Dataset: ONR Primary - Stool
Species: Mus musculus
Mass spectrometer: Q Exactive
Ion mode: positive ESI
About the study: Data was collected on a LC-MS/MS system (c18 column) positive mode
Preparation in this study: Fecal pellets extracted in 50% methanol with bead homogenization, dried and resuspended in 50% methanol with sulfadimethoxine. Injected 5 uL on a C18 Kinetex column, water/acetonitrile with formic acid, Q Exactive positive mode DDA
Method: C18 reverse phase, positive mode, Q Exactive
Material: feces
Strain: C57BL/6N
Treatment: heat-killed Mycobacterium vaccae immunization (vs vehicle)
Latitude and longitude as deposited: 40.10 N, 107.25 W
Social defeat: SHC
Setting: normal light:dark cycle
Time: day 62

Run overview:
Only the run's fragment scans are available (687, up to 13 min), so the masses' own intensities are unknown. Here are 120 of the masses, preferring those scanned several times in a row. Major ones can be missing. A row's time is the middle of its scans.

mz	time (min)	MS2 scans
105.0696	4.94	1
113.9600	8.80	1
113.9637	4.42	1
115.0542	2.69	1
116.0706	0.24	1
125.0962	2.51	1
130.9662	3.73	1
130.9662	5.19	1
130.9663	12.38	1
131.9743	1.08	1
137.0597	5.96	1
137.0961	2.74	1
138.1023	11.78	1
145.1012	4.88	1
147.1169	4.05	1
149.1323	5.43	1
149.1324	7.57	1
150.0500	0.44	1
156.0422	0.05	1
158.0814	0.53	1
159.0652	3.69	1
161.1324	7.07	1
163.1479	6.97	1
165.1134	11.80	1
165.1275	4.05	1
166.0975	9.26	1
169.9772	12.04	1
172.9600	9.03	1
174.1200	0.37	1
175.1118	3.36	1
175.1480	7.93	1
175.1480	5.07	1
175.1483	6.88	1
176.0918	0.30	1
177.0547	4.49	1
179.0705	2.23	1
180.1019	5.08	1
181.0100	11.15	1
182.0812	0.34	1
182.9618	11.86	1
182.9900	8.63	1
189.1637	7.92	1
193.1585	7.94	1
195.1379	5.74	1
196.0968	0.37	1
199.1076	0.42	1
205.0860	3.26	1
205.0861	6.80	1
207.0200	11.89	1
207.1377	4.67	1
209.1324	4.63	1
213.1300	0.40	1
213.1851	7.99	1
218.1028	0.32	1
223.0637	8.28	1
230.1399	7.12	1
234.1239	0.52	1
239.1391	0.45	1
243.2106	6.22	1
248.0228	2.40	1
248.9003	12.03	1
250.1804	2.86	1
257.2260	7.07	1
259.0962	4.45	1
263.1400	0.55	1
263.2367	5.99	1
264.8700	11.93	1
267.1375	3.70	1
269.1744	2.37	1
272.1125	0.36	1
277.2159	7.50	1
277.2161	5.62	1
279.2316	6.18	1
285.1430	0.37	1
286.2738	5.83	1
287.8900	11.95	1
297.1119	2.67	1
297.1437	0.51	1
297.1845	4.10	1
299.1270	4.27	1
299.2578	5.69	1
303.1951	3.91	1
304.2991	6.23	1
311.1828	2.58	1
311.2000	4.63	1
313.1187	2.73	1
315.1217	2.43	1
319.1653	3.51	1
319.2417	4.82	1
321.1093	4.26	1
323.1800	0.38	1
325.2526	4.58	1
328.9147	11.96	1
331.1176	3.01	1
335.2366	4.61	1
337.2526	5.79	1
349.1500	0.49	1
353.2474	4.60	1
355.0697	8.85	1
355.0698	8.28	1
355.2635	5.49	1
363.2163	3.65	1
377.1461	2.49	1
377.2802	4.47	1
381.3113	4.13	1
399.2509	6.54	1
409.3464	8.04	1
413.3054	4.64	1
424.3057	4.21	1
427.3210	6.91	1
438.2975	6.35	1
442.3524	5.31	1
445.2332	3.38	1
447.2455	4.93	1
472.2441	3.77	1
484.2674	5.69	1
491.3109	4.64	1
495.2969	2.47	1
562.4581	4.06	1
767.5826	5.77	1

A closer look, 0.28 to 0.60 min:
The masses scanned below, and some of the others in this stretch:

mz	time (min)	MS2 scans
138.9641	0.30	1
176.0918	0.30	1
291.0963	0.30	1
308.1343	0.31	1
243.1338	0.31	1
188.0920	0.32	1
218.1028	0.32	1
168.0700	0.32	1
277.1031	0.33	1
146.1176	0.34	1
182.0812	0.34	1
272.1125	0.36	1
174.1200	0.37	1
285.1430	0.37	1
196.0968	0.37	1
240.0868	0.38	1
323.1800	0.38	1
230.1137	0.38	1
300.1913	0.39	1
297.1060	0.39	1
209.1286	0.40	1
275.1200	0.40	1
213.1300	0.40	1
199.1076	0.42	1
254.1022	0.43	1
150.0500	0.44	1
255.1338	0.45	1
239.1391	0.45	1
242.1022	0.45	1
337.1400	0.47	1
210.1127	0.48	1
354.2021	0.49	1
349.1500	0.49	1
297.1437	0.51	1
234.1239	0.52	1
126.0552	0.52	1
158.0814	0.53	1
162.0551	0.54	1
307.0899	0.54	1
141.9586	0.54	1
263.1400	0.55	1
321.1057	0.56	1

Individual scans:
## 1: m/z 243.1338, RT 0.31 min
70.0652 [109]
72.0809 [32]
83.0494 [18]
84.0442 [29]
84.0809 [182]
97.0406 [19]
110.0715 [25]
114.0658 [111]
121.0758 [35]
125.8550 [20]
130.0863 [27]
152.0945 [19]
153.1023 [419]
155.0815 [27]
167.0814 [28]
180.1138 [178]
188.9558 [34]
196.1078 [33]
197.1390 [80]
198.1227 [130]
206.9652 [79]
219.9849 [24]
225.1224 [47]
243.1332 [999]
Composition C11H19N2O4+; not identified further. Likely class: Carboxylic acids and derivatives.
Peak formulas, by exact mass:
- m/z 70.0652 C4H8N+
- m/z 72.0809 C4H10N+
- m/z 83.0494 C5H7O+
- m/z 84.0442 C4H6NO+
- m/z 84.0809 C5H10N+
- m/z 97.0406 C4H5N2O+
- m/z 121.0758 C7H9N2+
- m/z 130.0863 C6H12NO2+
- m/z 153.1023 C8H13N2O+
- m/z 155.0815 C7H11N2O2+
- m/z 167.0814 C8H11N2O2+
- m/z 243.1332 C11H19N2O4+ precursor

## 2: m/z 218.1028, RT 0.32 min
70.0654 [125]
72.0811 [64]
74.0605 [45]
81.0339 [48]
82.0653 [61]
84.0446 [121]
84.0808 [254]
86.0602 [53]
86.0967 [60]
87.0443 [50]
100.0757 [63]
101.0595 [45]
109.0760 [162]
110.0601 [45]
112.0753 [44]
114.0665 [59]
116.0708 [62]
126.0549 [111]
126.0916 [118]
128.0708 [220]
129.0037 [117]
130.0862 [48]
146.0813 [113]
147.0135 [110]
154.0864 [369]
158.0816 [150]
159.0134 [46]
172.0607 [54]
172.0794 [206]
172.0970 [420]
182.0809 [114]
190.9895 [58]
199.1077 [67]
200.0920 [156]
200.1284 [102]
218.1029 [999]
Likely formula C9H15NO5 ([M+H]+, ion C9H16NO5+).
Peak formulas, by exact mass:
- m/z 70.0654 C4H8N+
- m/z 72.0811 C4H10N+
- m/z 74.0605 C3H8NO+
- m/z 81.0339 C5H5O+
- m/z 82.0653 C5H8N+
- m/z 84.0446 C4H6NO+
- m/z 84.0808 C5H10N+
- m/z 86.0602 C4H8NO+
- m/z 86.0967 C5H12N+
- m/z 87.0443 C4H7O2+
- m/z 100.0757 C5H10NO+
- m/z 101.0595 C5H9O2+
- m/z 110.0601 C6H8NO+
- m/z 112.0753 C6H10NO+
- m/z 116.0708 C5H10NO2+
- m/z 126.0549 C6H8NO2+
- m/z 126.0916 C7H12NO+
- m/z 128.0708 C6H10NO2+
- m/z 130.0862 C6H12NO2+
- m/z 146.0813 C6H12NO3+
- m/z 154.0864 C8H12NO2+
- m/z 158.0816 C7H12NO3+
- m/z 172.0607 C7H10NO4+
- m/z 172.0970 C8H14NO3+
- m/z 182.0809 C9H12NO3+
- m/z 200.0920 C9H14NO4+
- m/z 218.1029 C9H16NO5+ precursor

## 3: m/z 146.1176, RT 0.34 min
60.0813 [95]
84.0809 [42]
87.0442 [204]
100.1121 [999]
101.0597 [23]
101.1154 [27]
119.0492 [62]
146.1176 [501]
Composition C7H16NO2+; not identified further. Likely class: Carboxylic acids and derivatives.
Peak formulas, by exact mass:
- m/z 60.0813 C3H10N+
- m/z 84.0809 C5H10N+
- m/z 87.0442 C4H7O2+
- m/z 100.1121 C6H14N+
- m/z 146.1176 C7H16NO2+ precursor

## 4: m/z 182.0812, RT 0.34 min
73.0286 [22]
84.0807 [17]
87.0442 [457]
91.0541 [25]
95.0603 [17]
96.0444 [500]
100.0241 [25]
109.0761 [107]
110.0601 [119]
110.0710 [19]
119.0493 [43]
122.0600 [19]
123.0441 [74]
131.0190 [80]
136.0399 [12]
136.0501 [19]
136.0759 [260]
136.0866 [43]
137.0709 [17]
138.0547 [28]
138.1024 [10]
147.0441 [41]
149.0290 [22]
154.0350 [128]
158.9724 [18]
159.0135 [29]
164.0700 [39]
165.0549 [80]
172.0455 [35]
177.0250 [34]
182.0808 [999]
Composition C9H12NO3+; not identified further.
Peak formulas, by exact mass:
- m/z 73.0286 C3H5O2+
- m/z 87.0442 C4H7O2+
- m/z 91.0541 C7H7+
- m/z 96.0444 C5H6NO+
- m/z 110.0601 C6H8NO+
- m/z 119.0493 C8H7O+
- m/z 123.0441 C7H7O2+
- m/z 136.0759 C8H10NO+
- m/z 138.0547 C7H8NO2+
- m/z 147.0441 C9H7O2+
- m/z 164.0700 C9H10NO2+
- m/z 165.0549 C9H9O3+
- m/z 182.0808 C9H12NO3+ precursor

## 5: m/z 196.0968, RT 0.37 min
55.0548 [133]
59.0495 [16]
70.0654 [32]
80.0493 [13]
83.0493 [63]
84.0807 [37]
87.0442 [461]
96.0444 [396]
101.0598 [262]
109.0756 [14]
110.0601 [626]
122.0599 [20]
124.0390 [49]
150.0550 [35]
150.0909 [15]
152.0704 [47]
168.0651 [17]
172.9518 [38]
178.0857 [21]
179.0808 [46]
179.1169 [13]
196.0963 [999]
Composition C10H14NO3+; not identified further.
Peak formulas, by exact mass:
- m/z 55.0548 C4H7+
- m/z 70.0654 C4H8N+
- m/z 83.0493 C5H7O+
- m/z 84.0807 C5H10N+
- m/z 87.0442 C4H7O2+
- m/z 96.0444 C5H6NO+
- m/z 101.0598 C5H9O2+
- m/z 110.0601 C6H8NO+
- m/z 124.0390 C6H6NO2+
- m/z 150.0550 C8H8NO2+
- m/z 152.0704 C8H10NO2+
- m/z 196.0963 C10H14NO3+ precursor

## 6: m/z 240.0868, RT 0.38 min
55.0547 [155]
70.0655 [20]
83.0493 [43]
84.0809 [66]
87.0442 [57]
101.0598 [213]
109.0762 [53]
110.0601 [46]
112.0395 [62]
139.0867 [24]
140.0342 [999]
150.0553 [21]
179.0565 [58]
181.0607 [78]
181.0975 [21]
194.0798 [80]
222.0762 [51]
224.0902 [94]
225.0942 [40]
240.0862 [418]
Likely formula C11H13NO5 ([M+H]+, ion C11H14NO5+).
Peak formulas, by exact mass:
- m/z 55.0547 C4H7+
- m/z 83.0493 C5H7O+
- m/z 84.0809 C5H10N+
- m/z 87.0442 C4H7O2+
- m/z 101.0598 C5H9O2+
- m/z 110.0601 C6H8NO+
- m/z 112.0395 C5H6NO2+
- m/z 140.0342 C6H6NO3+
- m/z 222.0762 C11H12NO4+
- m/z 240.0862 C11H14NO5+ precursor

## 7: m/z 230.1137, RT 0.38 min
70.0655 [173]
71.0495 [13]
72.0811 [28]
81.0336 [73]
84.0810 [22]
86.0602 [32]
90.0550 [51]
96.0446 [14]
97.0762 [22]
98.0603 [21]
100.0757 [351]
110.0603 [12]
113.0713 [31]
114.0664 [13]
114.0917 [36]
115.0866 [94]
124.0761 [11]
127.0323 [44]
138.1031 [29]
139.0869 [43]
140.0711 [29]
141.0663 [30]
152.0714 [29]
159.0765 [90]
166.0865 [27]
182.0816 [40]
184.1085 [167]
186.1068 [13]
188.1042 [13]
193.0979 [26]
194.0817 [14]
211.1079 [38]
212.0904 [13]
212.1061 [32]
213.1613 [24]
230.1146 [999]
Composition C9H16N3O4+; not identified further.
Peak formulas, by exact mass:
- m/z 70.0655 C4H8N+
- m/z 72.0811 C4H10N+
- m/z 81.0336 C5H5O+
- m/z 84.0810 C5H10N+
- m/z 86.0602 C4H8NO+
- m/z 90.0550 C3H8NO2+
- m/z 97.0762 C5H9N2+
- m/z 98.0603 C5H8NO+
- m/z 100.0757 C5H10NO+
- m/z 113.0713 C5H9N2O+
- m/z 114.0917 C6H12NO+
- m/z 115.0866 C5H11N2O+
- m/z 138.1031 C7H12N3+
- m/z 139.0869 C7H11N2O+
- m/z 140.0711 C7H10NO2+
- m/z 141.0663 C6H9N2O2+
- m/z 152.0714 C8H10NO2+
- m/z 159.0765 C6H11N2O3+
- m/z 184.1085 C8H14N3O2+
- m/z 230.1146 C9H16N3O4+ precursor

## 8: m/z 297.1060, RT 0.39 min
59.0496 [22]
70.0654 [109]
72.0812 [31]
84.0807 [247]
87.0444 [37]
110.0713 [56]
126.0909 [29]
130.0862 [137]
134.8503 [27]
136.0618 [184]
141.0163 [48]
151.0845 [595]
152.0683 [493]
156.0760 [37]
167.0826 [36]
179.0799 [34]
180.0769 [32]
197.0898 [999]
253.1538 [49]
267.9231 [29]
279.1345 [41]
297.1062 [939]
Likely formula C11H18N2O6 ([M+Na]+, ion C11H18N2NaO6+). Likely class: Carboxylic acids and derivatives.
Peak formulas, by exact mass:
- m/z 70.0654 C4H8N+
- m/z 84.0807 C5H10N+
- m/z 130.0862 C6H12NO2+
- m/z 141.0163 C4H6NaO4+
- m/z 151.0845 C6H12N2NaO+
- m/z 152.0683 C6H11NNaO2+
- m/z 197.0898 C7H14N2NaO3+
- m/z 297.1062 C11H18N2NaO6+ precursor

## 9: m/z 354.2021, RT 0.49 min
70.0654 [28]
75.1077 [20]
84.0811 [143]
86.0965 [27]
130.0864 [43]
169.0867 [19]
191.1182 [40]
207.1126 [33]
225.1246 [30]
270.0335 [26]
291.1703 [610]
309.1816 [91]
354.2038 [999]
Tentative composition C17H28N3O5+.
Peak formulas, by exact mass:
- m/z 70.0654 C4H8N+
- m/z 84.0811 C5H10N+
- m/z 86.0965 C5H12N+
- m/z 130.0864 C6H12NO2+
- m/z 191.1182 C11H15N2O+
- m/z 207.1126 C11H15N2O2+
- m/z 291.1703 C16H23N2O3+
- m/z 309.1816 C16H25N2O4+
- m/z 354.2038 C17H28N3O5+ precursor

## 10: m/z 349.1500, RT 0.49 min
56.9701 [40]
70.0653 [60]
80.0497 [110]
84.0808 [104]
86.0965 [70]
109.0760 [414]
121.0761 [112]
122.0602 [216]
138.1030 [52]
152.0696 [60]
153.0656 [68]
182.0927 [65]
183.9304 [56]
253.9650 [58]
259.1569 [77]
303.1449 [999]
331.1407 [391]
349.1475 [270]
Tentative composition C16H21N4O5+.
Peak formulas, by exact mass:
- m/z 70.0653 C4H8N+
- m/z 80.0497 C5H6N+
- m/z 84.0808 C5H10N+
- m/z 86.0965 C5H12N+
- m/z 109.0760 C6H9N2+
- m/z 121.0761 C7H9N2+
- m/z 122.0602 C7H8NO+
- m/z 138.1030 C7H12N3+
- m/z 153.0656 C7H9N2O2+
- m/z 182.0927 C8H12N3O2+
- m/z 303.1449 C15H19N4O3+
- m/z 331.1407 C16H19N4O4+
- m/z 349.1475 C16H21N4O5+ precursor

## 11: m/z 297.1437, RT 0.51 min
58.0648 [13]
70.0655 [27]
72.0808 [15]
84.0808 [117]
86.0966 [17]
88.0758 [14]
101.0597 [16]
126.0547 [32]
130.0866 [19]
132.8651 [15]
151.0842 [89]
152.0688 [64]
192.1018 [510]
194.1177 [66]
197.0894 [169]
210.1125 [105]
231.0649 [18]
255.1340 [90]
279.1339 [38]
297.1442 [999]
Likely calcium adduct ion: CaC8H25N4O5+.

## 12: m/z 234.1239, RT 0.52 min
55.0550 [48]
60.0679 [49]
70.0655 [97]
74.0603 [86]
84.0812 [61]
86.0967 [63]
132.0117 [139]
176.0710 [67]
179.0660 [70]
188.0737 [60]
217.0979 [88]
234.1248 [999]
Likely formula C12H15N3O2 ([M+H]+, ion C12H16N3O2+). This scan alone may not settle the call.
Peak formulas, by exact mass:
- m/z 55.0550 C4H7+
- m/z 70.0655 C4H8N+
- m/z 74.0603 C3H8NO+
- m/z 84.0812 C5H10N+
- m/z 86.0967 C5H12N+
- m/z 176.0710 C10H10NO2+
- m/z 217.0979 C12H13N2O2+
- m/z 234.1248 C12H16N3O2+ precursor

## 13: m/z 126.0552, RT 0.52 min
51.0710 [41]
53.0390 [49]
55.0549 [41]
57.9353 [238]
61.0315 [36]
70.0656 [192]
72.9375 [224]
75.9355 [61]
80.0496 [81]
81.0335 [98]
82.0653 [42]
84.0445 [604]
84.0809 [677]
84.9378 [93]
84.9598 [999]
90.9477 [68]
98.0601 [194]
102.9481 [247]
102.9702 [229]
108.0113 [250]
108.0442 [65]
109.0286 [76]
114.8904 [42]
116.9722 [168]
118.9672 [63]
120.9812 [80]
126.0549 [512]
Composition C6H8NO2+; not identified further. This scan alone may not settle the call. Some main peaks are unassigned, so the spectrum may be mixed.

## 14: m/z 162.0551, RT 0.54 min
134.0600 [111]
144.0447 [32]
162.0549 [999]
Likely formula C9H7NO2 ([M+H]+, ion C9H8NO2+). This scan alone may not settle the call.
Peak formulas, by exact mass:
- m/z 134.0600 C8H8NO+
- m/z 144.0447 C9H6NO+
- m/z 162.0549 C9H8NO2+ precursor

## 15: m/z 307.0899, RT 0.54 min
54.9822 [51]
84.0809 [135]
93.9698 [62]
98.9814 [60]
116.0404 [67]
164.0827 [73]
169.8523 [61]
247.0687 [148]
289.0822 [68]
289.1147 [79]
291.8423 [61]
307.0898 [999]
Tentative composition C12H16N2NaO6+. This scan alone may not settle the call.

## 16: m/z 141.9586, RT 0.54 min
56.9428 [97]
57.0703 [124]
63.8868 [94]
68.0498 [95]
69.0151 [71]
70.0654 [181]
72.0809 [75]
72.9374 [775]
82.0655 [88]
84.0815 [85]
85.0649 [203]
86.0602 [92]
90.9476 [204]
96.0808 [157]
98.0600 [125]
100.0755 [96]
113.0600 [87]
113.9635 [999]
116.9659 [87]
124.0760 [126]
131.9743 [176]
Likely iron adduct ion: FeC3H4NO2+.

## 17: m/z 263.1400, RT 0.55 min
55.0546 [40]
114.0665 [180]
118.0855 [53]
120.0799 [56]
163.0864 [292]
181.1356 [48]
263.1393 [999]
By mass alone: 114.0665 C4H8N3O+, 55.0546 C4H7+. No formula scored well. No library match.

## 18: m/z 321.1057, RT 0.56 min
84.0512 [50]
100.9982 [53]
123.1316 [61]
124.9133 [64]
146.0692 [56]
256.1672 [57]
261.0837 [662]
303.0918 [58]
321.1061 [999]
Tentative composition C13H18N2NaO6+. This scan alone may not settle the call.
Peak formulas, by exact mass:
- m/z 100.9982 C2HN2O3+
- m/z 261.0837 C11H14N2NaO4+
- m/z 321.1061 C13H18N2NaO6+ precursor

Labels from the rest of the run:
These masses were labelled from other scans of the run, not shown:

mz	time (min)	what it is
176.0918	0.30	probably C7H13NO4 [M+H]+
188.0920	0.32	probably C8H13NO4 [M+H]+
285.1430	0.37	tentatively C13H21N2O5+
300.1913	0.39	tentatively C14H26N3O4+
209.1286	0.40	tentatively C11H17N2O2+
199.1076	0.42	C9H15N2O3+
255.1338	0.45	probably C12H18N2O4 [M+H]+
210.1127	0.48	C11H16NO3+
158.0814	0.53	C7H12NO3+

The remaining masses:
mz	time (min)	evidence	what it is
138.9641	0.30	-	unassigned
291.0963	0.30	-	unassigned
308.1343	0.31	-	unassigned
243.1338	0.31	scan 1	C11H19N2O4+
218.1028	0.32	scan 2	probably C9H15NO5 [M+H]+
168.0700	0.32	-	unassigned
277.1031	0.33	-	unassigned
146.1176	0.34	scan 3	C7H16NO2+
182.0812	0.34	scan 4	C9H12NO3+
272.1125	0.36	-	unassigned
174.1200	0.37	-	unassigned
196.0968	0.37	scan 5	C10H14NO3+
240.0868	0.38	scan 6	probably C11H13NO5 [M+H]+
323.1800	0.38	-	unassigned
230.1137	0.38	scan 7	C9H16N3O4+
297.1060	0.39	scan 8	probably C11H18N2O6 [M+Na]+
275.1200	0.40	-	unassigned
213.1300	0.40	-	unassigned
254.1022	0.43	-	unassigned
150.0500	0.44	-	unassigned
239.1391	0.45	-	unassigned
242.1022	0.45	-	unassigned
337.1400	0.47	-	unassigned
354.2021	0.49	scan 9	tentatively C17H28N3O5+
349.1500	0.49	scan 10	tentatively C16H21N4O5+
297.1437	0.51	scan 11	probably a calcium adduct ion
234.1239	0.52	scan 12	probably C12H15N3O2 [M+H]+
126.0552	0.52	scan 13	probably C6H8NO2+ (the spectrum may be mixed)
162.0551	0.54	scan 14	probably C9H7NO2 [M+H]+
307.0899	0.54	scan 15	tentatively C12H16N2NaO6+
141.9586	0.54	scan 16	probably an iron adduct ion
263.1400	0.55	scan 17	unassigned
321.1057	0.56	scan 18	tentatively C13H18N2NaO6+